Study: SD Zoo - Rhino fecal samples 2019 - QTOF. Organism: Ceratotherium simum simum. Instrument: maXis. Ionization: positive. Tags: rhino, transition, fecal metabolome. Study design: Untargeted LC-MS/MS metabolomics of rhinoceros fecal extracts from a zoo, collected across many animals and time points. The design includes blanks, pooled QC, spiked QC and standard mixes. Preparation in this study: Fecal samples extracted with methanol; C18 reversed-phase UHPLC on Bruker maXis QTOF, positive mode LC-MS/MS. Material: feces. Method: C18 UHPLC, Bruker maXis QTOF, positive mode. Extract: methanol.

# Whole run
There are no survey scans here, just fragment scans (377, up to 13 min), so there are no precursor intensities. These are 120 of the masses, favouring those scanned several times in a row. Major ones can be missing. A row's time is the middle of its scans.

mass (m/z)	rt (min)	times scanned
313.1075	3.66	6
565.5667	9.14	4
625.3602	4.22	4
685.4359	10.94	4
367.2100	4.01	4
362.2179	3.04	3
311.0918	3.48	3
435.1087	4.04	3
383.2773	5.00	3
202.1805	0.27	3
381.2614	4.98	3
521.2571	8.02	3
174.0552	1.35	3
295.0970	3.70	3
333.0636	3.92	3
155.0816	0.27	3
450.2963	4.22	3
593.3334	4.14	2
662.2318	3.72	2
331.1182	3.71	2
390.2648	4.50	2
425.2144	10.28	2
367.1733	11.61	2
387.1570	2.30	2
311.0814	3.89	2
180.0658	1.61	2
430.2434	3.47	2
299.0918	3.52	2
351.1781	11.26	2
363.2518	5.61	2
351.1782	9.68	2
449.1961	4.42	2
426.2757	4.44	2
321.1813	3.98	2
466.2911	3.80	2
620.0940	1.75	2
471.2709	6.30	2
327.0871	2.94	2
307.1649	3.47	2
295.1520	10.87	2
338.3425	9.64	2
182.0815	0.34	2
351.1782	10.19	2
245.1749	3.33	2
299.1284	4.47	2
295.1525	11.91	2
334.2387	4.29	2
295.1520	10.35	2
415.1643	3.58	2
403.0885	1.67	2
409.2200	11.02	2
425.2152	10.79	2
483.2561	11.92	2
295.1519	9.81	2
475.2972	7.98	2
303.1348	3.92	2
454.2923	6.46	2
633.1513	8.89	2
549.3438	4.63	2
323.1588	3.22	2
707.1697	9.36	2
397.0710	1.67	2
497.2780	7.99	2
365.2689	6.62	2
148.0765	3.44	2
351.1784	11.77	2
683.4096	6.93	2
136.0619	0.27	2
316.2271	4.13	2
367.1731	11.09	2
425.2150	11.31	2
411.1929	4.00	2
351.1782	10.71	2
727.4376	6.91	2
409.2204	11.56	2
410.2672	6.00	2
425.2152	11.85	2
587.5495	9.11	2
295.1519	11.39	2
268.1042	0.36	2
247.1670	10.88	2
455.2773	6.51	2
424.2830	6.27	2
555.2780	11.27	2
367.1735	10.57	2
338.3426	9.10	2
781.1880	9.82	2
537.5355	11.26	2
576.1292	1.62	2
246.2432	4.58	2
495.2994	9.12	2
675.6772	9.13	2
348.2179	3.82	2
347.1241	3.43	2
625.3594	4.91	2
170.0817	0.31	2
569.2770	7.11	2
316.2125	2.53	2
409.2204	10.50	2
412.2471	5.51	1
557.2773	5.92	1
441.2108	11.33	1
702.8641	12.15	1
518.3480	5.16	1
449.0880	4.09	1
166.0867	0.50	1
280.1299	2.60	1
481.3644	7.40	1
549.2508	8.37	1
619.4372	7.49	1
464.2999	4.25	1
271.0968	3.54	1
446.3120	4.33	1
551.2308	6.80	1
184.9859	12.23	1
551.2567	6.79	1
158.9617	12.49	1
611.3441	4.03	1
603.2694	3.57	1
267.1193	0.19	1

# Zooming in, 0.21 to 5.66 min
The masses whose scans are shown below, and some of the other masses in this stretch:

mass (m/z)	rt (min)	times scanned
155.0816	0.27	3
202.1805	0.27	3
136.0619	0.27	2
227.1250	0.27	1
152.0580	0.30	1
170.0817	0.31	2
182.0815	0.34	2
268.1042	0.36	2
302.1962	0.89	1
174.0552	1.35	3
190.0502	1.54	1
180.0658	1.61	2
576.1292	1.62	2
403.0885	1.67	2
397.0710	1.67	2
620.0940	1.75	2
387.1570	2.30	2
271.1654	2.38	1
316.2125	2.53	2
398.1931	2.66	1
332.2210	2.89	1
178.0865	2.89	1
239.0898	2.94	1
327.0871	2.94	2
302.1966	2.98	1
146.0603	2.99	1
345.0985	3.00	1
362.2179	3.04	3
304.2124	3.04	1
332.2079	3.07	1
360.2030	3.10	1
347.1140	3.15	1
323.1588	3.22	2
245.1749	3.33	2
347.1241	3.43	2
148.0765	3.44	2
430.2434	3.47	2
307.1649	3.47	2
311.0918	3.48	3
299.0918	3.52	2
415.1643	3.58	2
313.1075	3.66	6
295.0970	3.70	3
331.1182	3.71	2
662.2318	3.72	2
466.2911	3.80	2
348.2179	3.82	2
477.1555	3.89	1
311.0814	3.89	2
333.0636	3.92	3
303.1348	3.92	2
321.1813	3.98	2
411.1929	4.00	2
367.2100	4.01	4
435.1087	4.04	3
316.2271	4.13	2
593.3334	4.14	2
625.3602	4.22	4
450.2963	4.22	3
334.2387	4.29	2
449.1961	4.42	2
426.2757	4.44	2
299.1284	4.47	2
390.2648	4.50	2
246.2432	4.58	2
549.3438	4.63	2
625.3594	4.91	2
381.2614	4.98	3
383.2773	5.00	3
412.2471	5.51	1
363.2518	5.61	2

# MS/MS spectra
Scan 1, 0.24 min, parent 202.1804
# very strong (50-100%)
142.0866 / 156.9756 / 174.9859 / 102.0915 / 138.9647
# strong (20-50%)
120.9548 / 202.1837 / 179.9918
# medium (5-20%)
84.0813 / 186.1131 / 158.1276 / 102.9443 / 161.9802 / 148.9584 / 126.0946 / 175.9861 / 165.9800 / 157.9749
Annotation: Composition C11H24NO2+; not identified further. This scan alone may not settle the call. Much of the strong signal is not assigned to this ion.

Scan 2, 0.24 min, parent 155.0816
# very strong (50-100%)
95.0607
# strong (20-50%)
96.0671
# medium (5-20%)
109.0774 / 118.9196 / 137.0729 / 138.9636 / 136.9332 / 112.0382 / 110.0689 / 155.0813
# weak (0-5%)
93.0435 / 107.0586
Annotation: Likely formula C7H10N2O2 ([M+H]+, ion C7H11N2O2+). This scan alone may not settle the call.
Peak assignments:
- 155.0813 = C7H11N2O2+ precursor
- 109.0774 = C6H9N2+ (loss of CH2O2)
- 95.0607 = C5H7N2+ (loss of C2H4O2)
Possible structures for C7H10N2O2 [M+H]+ (probability):
- 3-(3-methylimidazol-4-yl)propanoic acid, Cn1cncc1CCC(=O)O, p=14%
- none of these, p=86%

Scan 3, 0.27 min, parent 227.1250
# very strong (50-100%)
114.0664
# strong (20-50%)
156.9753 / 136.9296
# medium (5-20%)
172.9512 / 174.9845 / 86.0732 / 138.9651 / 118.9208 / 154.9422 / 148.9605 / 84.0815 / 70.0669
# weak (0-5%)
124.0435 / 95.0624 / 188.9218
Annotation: Best ion formula, uncertain: C8H15N6O2+. The call may need more than this one scan.
Peak assignments:
- 114.0664 = C4H8N3O+
- 84.0815 = C5H10N+

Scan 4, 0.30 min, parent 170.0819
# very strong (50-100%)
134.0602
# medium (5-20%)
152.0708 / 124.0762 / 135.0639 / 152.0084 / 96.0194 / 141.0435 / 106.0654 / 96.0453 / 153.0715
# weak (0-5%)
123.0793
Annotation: [M+H]+ of C8H11NO3, probably pyridoxine, Cc1ncc(CO)c(CO)c1O. Class: Pyridines and derivatives.
Peak assignments:
- 152.0708 = C8H10NO2+ (loss of H2O)
- 134.0602 = C8H8NO+ (loss of 2 H2O)
- 124.0762 = C7H10NO+ (loss of CH2O2)
- 106.0654 = C7H8N+ (loss of CH2O2 + H2O)
- 96.0453 = C5H6NO+ (loss of C3H6O2)
Possible structures for C8H11NO3 [M+H]+ (probability):
- pyridoxine, Cc1ncc(CO)c(CO)c1O, p=88%
- none of these, p=12%

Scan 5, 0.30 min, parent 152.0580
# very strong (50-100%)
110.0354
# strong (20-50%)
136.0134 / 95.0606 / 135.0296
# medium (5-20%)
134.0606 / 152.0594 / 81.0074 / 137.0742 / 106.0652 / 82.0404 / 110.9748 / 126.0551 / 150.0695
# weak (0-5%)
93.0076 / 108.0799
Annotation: Small ions: 106.0652 C7H8N+, 95.0606 C5H7N2+.

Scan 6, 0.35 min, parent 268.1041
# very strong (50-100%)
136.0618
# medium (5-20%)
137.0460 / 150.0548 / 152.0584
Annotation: [M+H]+ of C10H13N5O4, probably Adenosine, Nc1ncnc2c1ncn2C1OC(CO)C(O)C1O. Class: Purine nucleosides.
Peak assignments:
- 150.0548 = C8H8NO2+
- 137.0460 = C5H5N4O+
- 136.0618 = C5H6N5+ protonated adenine
Possible structures for C10H13N5O4 [M+H]+ (probability):
- Adenosine, Nc1ncnc2c1ncn2C1OC(CO)C(O)C1O, p=74%
- none of these, p=26%

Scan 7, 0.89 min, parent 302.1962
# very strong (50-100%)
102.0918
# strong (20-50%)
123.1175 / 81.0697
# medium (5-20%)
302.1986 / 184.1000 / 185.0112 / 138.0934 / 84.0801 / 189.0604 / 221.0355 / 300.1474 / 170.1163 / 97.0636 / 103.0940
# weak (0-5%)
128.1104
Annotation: Small ions: 123.1175 C9H15+, 102.0918 C5H12NO+, 81.0697 C6H9+. Candidate ion formulas, none certain: C15H28NO5+ 0.45.

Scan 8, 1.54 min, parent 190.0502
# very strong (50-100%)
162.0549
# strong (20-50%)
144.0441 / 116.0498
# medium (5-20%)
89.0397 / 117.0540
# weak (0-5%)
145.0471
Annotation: Tentatively Kynurenic acid, O=C(O)c1cc(=O)c2ccccc2[nH]1 or a related isomer (C10H7NO3, [M+H]+). Class: Quinolines and derivatives.
Peak assignments:
- 162.0549 = C9H8NO2+ (loss of CO)
- 144.0441 = C9H6NO+ (loss of CH2O2)
- 116.0498 = C8H6N+ (loss of C2H2O3)
- 89.0397 = C7H5+
Possible structures for C10H7NO3 [M+H]+ (probability):
- Kynurenic acid, O=C(O)c1cc(=O)c2ccccc2[nH]1, p=39%
- 8-hydroxy-2-quinolinecarboxylic acid, O=C(O)c1ccc2cccc(O)c2n1, p=5%
- none of these, p=56%

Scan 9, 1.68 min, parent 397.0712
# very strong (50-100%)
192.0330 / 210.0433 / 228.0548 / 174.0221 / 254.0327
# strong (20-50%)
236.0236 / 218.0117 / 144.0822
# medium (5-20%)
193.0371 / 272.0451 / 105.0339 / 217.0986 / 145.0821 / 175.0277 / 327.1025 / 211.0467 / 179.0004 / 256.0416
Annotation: Small ions: 144.0822 C10H10N+. Candidate ion formulas, none certain: C16H17N2O8S+ 0.44.

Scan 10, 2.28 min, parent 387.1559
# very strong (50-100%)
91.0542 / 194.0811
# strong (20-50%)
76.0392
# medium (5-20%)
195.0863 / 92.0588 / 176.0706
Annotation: Composition C20H23N2O6+; not identified further. Class: Carboxylic acids and derivatives.
Peak assignments:
- 194.0811 = C10H12NO3+
- 176.0706 = C10H10NO2+
- 91.0542 = C7H7+
- 76.0392 = C2H6NO2+

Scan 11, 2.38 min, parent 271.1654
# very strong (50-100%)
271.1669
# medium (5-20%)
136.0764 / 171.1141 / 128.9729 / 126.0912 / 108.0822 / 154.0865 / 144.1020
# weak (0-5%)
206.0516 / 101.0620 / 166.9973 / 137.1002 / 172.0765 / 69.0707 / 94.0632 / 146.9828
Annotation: Best ion formula, uncertain: C13H23N2O4+.
Peak assignments:
- 271.1669 = C13H23N2O4+ precursor
- 172.0765 = C11H10NO+
- 171.1141 = C8H15N2O2+
- 154.0865 = C8H12NO2+
- 144.1020 = C7H14NO2+
- 136.0764 = C8H10NO+
- 126.0912 = C7H12NO+
- 69.0707 = C5H9+

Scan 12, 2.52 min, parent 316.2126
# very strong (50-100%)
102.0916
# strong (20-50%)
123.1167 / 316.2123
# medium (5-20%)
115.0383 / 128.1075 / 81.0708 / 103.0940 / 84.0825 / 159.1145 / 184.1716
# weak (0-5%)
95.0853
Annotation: Likely formula C16H29NO5 ([M+H]+, ion C16H30NO5+). Class: Fatty Acyls.
Peak assignments:
- 316.2123 = C16H30NO5+ precursor
- 128.1075 = C7H14NO+
- 123.1167 = C9H15+
- 102.0916 = C5H12NO+
- 95.0853 = C7H11+
- 81.0708 = C6H9+
Possible structures for C16H29NO5 [M+H]+ (probability):
- COC(=O)CCC(=O)OCCN1C(C)(C)CC(O)CC1(C)C, p=11%
- CC1(C)CC(OC(=O)CCCC(=O)O)CC(C)(C)N1CCO (in silico), p=3%
- COC(=O)CCC(=O)OC1CC(C)(C)N(CCO)C(C)(C)C1 (in silico), p=3%
- none of these, p=83%

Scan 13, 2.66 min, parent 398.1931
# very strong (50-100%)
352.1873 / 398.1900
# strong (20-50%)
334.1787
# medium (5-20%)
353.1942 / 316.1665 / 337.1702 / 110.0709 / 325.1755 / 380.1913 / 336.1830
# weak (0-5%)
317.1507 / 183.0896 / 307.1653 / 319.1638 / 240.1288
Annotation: Precursor loses CH2O2 to 352.1873, CH2O2 + H2O to 334.1787. Candidate ion formulas, none certain: C18H28N3O7+ 0.75. The first would be C18H27N3O7 as [M+H]+. Under C18H28N3O7+: peaks explained: 352.1873 C17H26N3O5+, 334.1787 C17H24N3O4+, 325.1755 C16H25N2O5+, 317.1507 C17H21N2O4+, 316.1665 C17H22N3O3+, 307.1653 C16H23N2O4+, 110.0709 C5H8N3+.

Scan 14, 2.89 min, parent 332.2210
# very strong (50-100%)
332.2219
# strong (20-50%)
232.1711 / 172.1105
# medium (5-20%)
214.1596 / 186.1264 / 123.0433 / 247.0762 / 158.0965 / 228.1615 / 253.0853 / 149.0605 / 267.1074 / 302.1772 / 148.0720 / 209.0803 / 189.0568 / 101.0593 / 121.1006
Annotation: Small ions: 158.0965 C11H12N+. Candidate ion formulas, none certain: C20H30NO3+ 0.33.

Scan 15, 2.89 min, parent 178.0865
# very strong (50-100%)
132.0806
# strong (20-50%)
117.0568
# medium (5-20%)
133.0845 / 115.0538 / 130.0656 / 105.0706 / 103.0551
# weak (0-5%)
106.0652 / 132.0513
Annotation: Likely formula C10H11NO2 ([M+H]+, ion C10H12NO2+).
Peak assignments:
- 132.0806 = C9H10N+ (loss of CH2O2)
- 130.0656 = C9H8N+ (loss of CH4O2)
- 117.0568 = C8H7N+•
- 115.0538 = C9H7+ (loss of CH5NO2)
- 106.0652 = C7H8N+ (loss of C3H4O2)
- 105.0706 = C8H9+ (loss of C2H3NO2)
- 103.0551 = C8H7+ (loss of C2H5NO2)
Possible structures for C10H11NO2 [M+H]+ (probability):
- 1,2,3,4-tetrahydroquinoline-2-carboxylic acid, O=C(O)C1CCc2ccccc2N1, p=44%
- 1,2,3,4-tetrahydroquinolin-2-yl formate, O=COC1CCc2ccccc2N1, p=4%
- none of these, p=52%

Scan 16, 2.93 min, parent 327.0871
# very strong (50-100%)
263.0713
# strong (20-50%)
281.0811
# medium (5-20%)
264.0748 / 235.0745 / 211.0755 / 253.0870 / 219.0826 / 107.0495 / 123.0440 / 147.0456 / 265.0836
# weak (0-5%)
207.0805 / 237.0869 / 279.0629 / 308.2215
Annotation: Likely formula C18H14O6 ([M+H]+, ion C18H15O6+).
Peak assignments:
- 281.0811 = C17H13O4+ (loss of CH2O2)
- 263.0713 = C17H11O3+ (loss of CH2O2 + H2O)
- 253.0870 = C16H13O3+ (loss of C2H2O3)
- 211.0755 = C14H11O2+
- 207.0805 = C15H11O+
- 147.0456 = C9H7O2+
- 123.0440 = C7H7O2+
- 107.0495 = C7H7O+

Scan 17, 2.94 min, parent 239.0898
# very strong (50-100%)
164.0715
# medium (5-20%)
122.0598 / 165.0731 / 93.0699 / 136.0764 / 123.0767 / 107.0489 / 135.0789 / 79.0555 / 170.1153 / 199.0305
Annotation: Small ions: 136.0764 C8H10NO+, 93.0699 C7H9+.

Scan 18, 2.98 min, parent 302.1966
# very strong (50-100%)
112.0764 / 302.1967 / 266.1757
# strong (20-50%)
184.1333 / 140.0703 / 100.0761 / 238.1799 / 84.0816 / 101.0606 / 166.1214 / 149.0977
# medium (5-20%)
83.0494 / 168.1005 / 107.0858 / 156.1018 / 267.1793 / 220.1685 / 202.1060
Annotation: Likely formula C15H27NO5 ([M+H]+, ion C15H28NO5+).
Peak assignments:
- 302.1967 = C15H28NO5+ precursor
- 266.1757 = C15H24NO3+ (loss of 2 H2O)
- 238.1799 = C14H24NO2+ (loss of CH2O2 + H2O)
- 184.1333 = C10H18NO2+
- 156.1018 = C8H14NO2+
- 149.0977 = C10H13O+
- 140.0703 = C7H10NO2+
- 112.0764 = C6H10NO+
- 107.0858 = C8H11+
- 101.0606 = C5H9O2+
- 100.0761 = C5H10NO+
- 84.0816 = C5H10N+
- 83.0494 = C5H7O+

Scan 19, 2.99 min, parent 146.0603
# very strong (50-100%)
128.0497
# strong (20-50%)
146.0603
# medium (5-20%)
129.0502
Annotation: Composition C9H8NO+; not identified further. This scan alone may not settle the call.
Peak assignments:
- 146.0603 = C9H8NO+ precursor
- 128.0497 = C9H6N+ (loss of H2O)

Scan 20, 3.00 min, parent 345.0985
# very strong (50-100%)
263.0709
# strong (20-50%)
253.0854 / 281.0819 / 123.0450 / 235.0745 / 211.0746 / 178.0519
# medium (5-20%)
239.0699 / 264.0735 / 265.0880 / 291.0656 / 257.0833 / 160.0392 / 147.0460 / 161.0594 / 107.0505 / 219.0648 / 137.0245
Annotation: Best ion formula, uncertain: C18H17O7+.
Peak assignments:
- 291.0656 = C18H11O4+ (loss of 3 H2O)
- 281.0819 = C17H13O4+ (loss of CH2O2 + H2O)
- 265.0880 = C17H13O3+ (loss of CH4O4)
- 263.0709 = C17H11O3+
- 257.0833 = C15H13O4+ (loss of C3H4O3)
- 161.0594 = C10H9O2+
- 137.0245 = C7H5O3+
- 123.0450 = C7H7O2+
- 107.0505 = C7H7O+

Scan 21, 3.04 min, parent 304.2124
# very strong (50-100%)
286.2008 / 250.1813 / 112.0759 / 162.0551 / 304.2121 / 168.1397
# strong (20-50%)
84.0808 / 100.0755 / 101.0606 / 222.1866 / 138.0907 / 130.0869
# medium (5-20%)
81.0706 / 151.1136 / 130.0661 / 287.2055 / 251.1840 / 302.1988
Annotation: Likely formula C15H29NO5 ([M+H]+, ion C15H30NO5+). Class: Fatty Acyls.
Peak assignments:
- 304.2121 = C15H30NO5+ precursor
- 250.1813 = C15H24NO2+ (loss of 3 H2O)
- 222.1866 = C14H24NO+
- 168.1397 = C10H18NO+
- 130.0869 = C6H12NO2+
- 130.0661 = C9H8N+
- 112.0759 = C6H10NO+
- 101.0606 = C5H9O2+
- 100.0755 = C5H10NO+
- 84.0808 = C5H10N+
- 81.0706 = C6H9+
Possible structures for C15H29NO5 [M+H]+ (probability):
- O=C(O)CCCCCCCC(O)CNCCCCC(=O)O (in silico), p=11%
- none of these, p=89%

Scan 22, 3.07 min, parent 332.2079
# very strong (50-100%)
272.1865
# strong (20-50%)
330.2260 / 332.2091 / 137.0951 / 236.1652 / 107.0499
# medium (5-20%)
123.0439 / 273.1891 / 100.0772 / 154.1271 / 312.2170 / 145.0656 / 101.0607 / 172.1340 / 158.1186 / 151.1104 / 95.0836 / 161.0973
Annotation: Likely formula C16H29NO6 ([M+H]+, ion C16H30NO6+). This scan alone may not settle the call.
Peak assignments:
- 332.2091 = C16H30NO6+ precursor
- 272.1865 = C14H26NO4+ (loss of C2H4O2)
- 236.1652 = C14H22NO2+
- 172.1340 = C9H18NO2+
- 161.0973 = C11H13O+
- 158.1186 = C8H16NO2+
- 145.0656 = C10H9O+
- 123.0439 = C7H7O2+
- 107.0499 = C7H7O+
- 101.0607 = C5H9O2+

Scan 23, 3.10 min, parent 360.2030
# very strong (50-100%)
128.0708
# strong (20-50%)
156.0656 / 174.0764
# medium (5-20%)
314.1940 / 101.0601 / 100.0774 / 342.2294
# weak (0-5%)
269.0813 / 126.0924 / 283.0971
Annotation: Likely formula C17H29NO7 ([M+H]+, ion C17H30NO7+).
Peak assignments:
- 174.0764 = C7H12NO4+
- 156.0656 = C7H10NO3+
- 128.0708 = C6H10NO2+
- 126.0924 = C7H12NO+
- 101.0601 = C5H9O2+

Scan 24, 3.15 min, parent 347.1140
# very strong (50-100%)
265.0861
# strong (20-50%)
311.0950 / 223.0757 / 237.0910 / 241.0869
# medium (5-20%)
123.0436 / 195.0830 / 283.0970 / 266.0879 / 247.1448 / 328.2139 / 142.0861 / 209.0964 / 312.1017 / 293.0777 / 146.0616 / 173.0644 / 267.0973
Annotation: Precursor loses 2 H2O to 311.0950.

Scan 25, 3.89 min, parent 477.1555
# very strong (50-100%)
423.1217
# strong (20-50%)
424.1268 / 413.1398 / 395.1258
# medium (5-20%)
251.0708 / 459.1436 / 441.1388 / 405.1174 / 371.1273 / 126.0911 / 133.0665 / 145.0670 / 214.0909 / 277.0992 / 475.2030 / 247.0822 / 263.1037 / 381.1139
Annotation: Precursor ion composition C21H18FN10O3+; no structure assigned.
Peak assignments:
- 459.1436 = C21H16FN10O2+ (loss of H2O)
- 413.1398 = C20H14FN10+ (loss of CH2O2 + H2O)
- 405.1174 = C17H13N10O3+ (loss of C4H5F)
- 381.1139 = C18H14FN6O3+ (loss of C3H4N4)
- 263.1037 = C14H11N6+
- 145.0670 = C7H10FO2+
- 133.0665 = C6H10FO2+
- 126.0911 = C7H12NO+

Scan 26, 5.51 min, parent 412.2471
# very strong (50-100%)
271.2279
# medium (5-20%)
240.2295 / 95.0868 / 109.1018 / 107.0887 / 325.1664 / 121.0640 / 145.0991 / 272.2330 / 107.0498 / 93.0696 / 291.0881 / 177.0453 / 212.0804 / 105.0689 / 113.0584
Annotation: lysophosphatidylethanolamine; LPE 13:0; C18H38NO7P; [M+H]+. The spectrum gives chain length, not branching or attachment site.
Peak assignments:
- 271.2279 = C16H31O3+
- 109.1018 = C8H13+
- 107.0498 = C7H7O+
- 95.0868 = C7H11+
- 93.0696 = C7H9+

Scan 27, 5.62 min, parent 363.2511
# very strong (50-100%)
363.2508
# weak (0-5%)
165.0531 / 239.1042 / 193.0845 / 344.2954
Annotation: Composition C20H36NaO4+; not identified further.
Peak assignments:
- 363.2508 = C20H36NaO4+ precursor
- 193.0845 = C9H14NaO3+
- 165.0531 = C7H10NaO3+

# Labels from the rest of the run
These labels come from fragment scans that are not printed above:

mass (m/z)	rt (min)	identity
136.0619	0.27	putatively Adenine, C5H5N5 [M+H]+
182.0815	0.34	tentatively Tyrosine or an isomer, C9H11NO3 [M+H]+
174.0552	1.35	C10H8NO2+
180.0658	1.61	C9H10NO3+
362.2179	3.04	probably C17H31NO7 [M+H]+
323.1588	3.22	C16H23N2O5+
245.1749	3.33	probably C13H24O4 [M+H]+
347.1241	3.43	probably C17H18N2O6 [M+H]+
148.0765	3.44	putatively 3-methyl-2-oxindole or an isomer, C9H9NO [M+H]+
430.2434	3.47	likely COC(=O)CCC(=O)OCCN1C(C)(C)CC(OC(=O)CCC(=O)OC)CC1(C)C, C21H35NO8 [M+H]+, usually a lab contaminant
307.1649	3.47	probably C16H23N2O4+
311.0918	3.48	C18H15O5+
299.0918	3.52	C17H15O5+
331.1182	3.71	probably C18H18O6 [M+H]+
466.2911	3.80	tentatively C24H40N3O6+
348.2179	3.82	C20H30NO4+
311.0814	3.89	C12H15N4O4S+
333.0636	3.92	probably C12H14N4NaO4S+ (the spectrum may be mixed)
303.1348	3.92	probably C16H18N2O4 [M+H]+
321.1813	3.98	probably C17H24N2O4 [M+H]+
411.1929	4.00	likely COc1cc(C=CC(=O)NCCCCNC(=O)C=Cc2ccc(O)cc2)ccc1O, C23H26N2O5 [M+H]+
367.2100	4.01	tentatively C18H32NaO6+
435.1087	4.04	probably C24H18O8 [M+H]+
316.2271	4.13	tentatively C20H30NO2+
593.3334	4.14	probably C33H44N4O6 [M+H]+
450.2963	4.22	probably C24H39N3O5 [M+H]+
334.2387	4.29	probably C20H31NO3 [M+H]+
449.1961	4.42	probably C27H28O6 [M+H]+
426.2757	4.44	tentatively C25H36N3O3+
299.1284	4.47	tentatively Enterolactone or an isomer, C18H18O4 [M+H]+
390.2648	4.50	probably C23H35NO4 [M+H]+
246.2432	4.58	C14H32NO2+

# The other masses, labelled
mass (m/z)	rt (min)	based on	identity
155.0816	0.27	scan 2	probably C7H10N2O2 [M+H]+
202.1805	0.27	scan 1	probably C11H24NO2+ (the spectrum may be mixed)
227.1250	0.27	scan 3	tentatively C8H15N6O2+
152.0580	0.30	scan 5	unknown
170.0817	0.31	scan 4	likely pyridoxine, C8H11NO3 [M+H]+
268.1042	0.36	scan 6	likely Adenosine, C10H13N5O4 [M+H]+
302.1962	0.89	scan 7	unknown
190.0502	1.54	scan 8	tentatively Kynurenic acid or an isomer, C10H7NO3 [M+H]+
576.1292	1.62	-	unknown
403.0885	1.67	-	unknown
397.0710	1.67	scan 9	unknown
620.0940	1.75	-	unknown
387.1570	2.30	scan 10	C20H23N2O6+
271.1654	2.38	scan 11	tentatively C13H23N2O4+
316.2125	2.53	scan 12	probably C16H29NO5 [M+H]+
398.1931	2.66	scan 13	unknown
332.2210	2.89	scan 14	unknown
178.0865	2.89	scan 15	probably C10H11NO2 [M+H]+
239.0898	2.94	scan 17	unknown
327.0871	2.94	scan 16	probably C18H14O6 [M+H]+
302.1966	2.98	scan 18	probably C15H27NO5 [M+H]+
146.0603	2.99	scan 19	probably C9H8NO+
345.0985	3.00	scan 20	tentatively C18H17O7+
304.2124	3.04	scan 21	probably C15H29NO5 [M+H]+
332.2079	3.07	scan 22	probably C16H29NO6 [M+H]+
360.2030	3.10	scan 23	probably C17H29NO7 [M+H]+
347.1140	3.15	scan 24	unknown
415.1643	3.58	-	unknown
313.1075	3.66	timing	probably [M+H-H2O]+ of the molecule that gives 331.1182 (C18H18O6)
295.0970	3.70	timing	probably [M+H-2H2O]+ of the molecule that gives 331.1182 (C18H18O6)
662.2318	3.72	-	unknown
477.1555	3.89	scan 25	C21H18FN10O3+
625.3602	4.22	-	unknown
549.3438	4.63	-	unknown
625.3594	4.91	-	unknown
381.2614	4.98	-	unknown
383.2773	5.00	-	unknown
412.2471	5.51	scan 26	LPE 13:0, C18H38NO7P [M+H]+
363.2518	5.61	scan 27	C20H36NaO4+

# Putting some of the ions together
- At 3.71 min, 3 masses probably come from one molecule, C18H18O6: 331.1182 [M+H]+, 313.1075 [M+H-H2O]+ and 295.0970 [M+H-2H2O]+.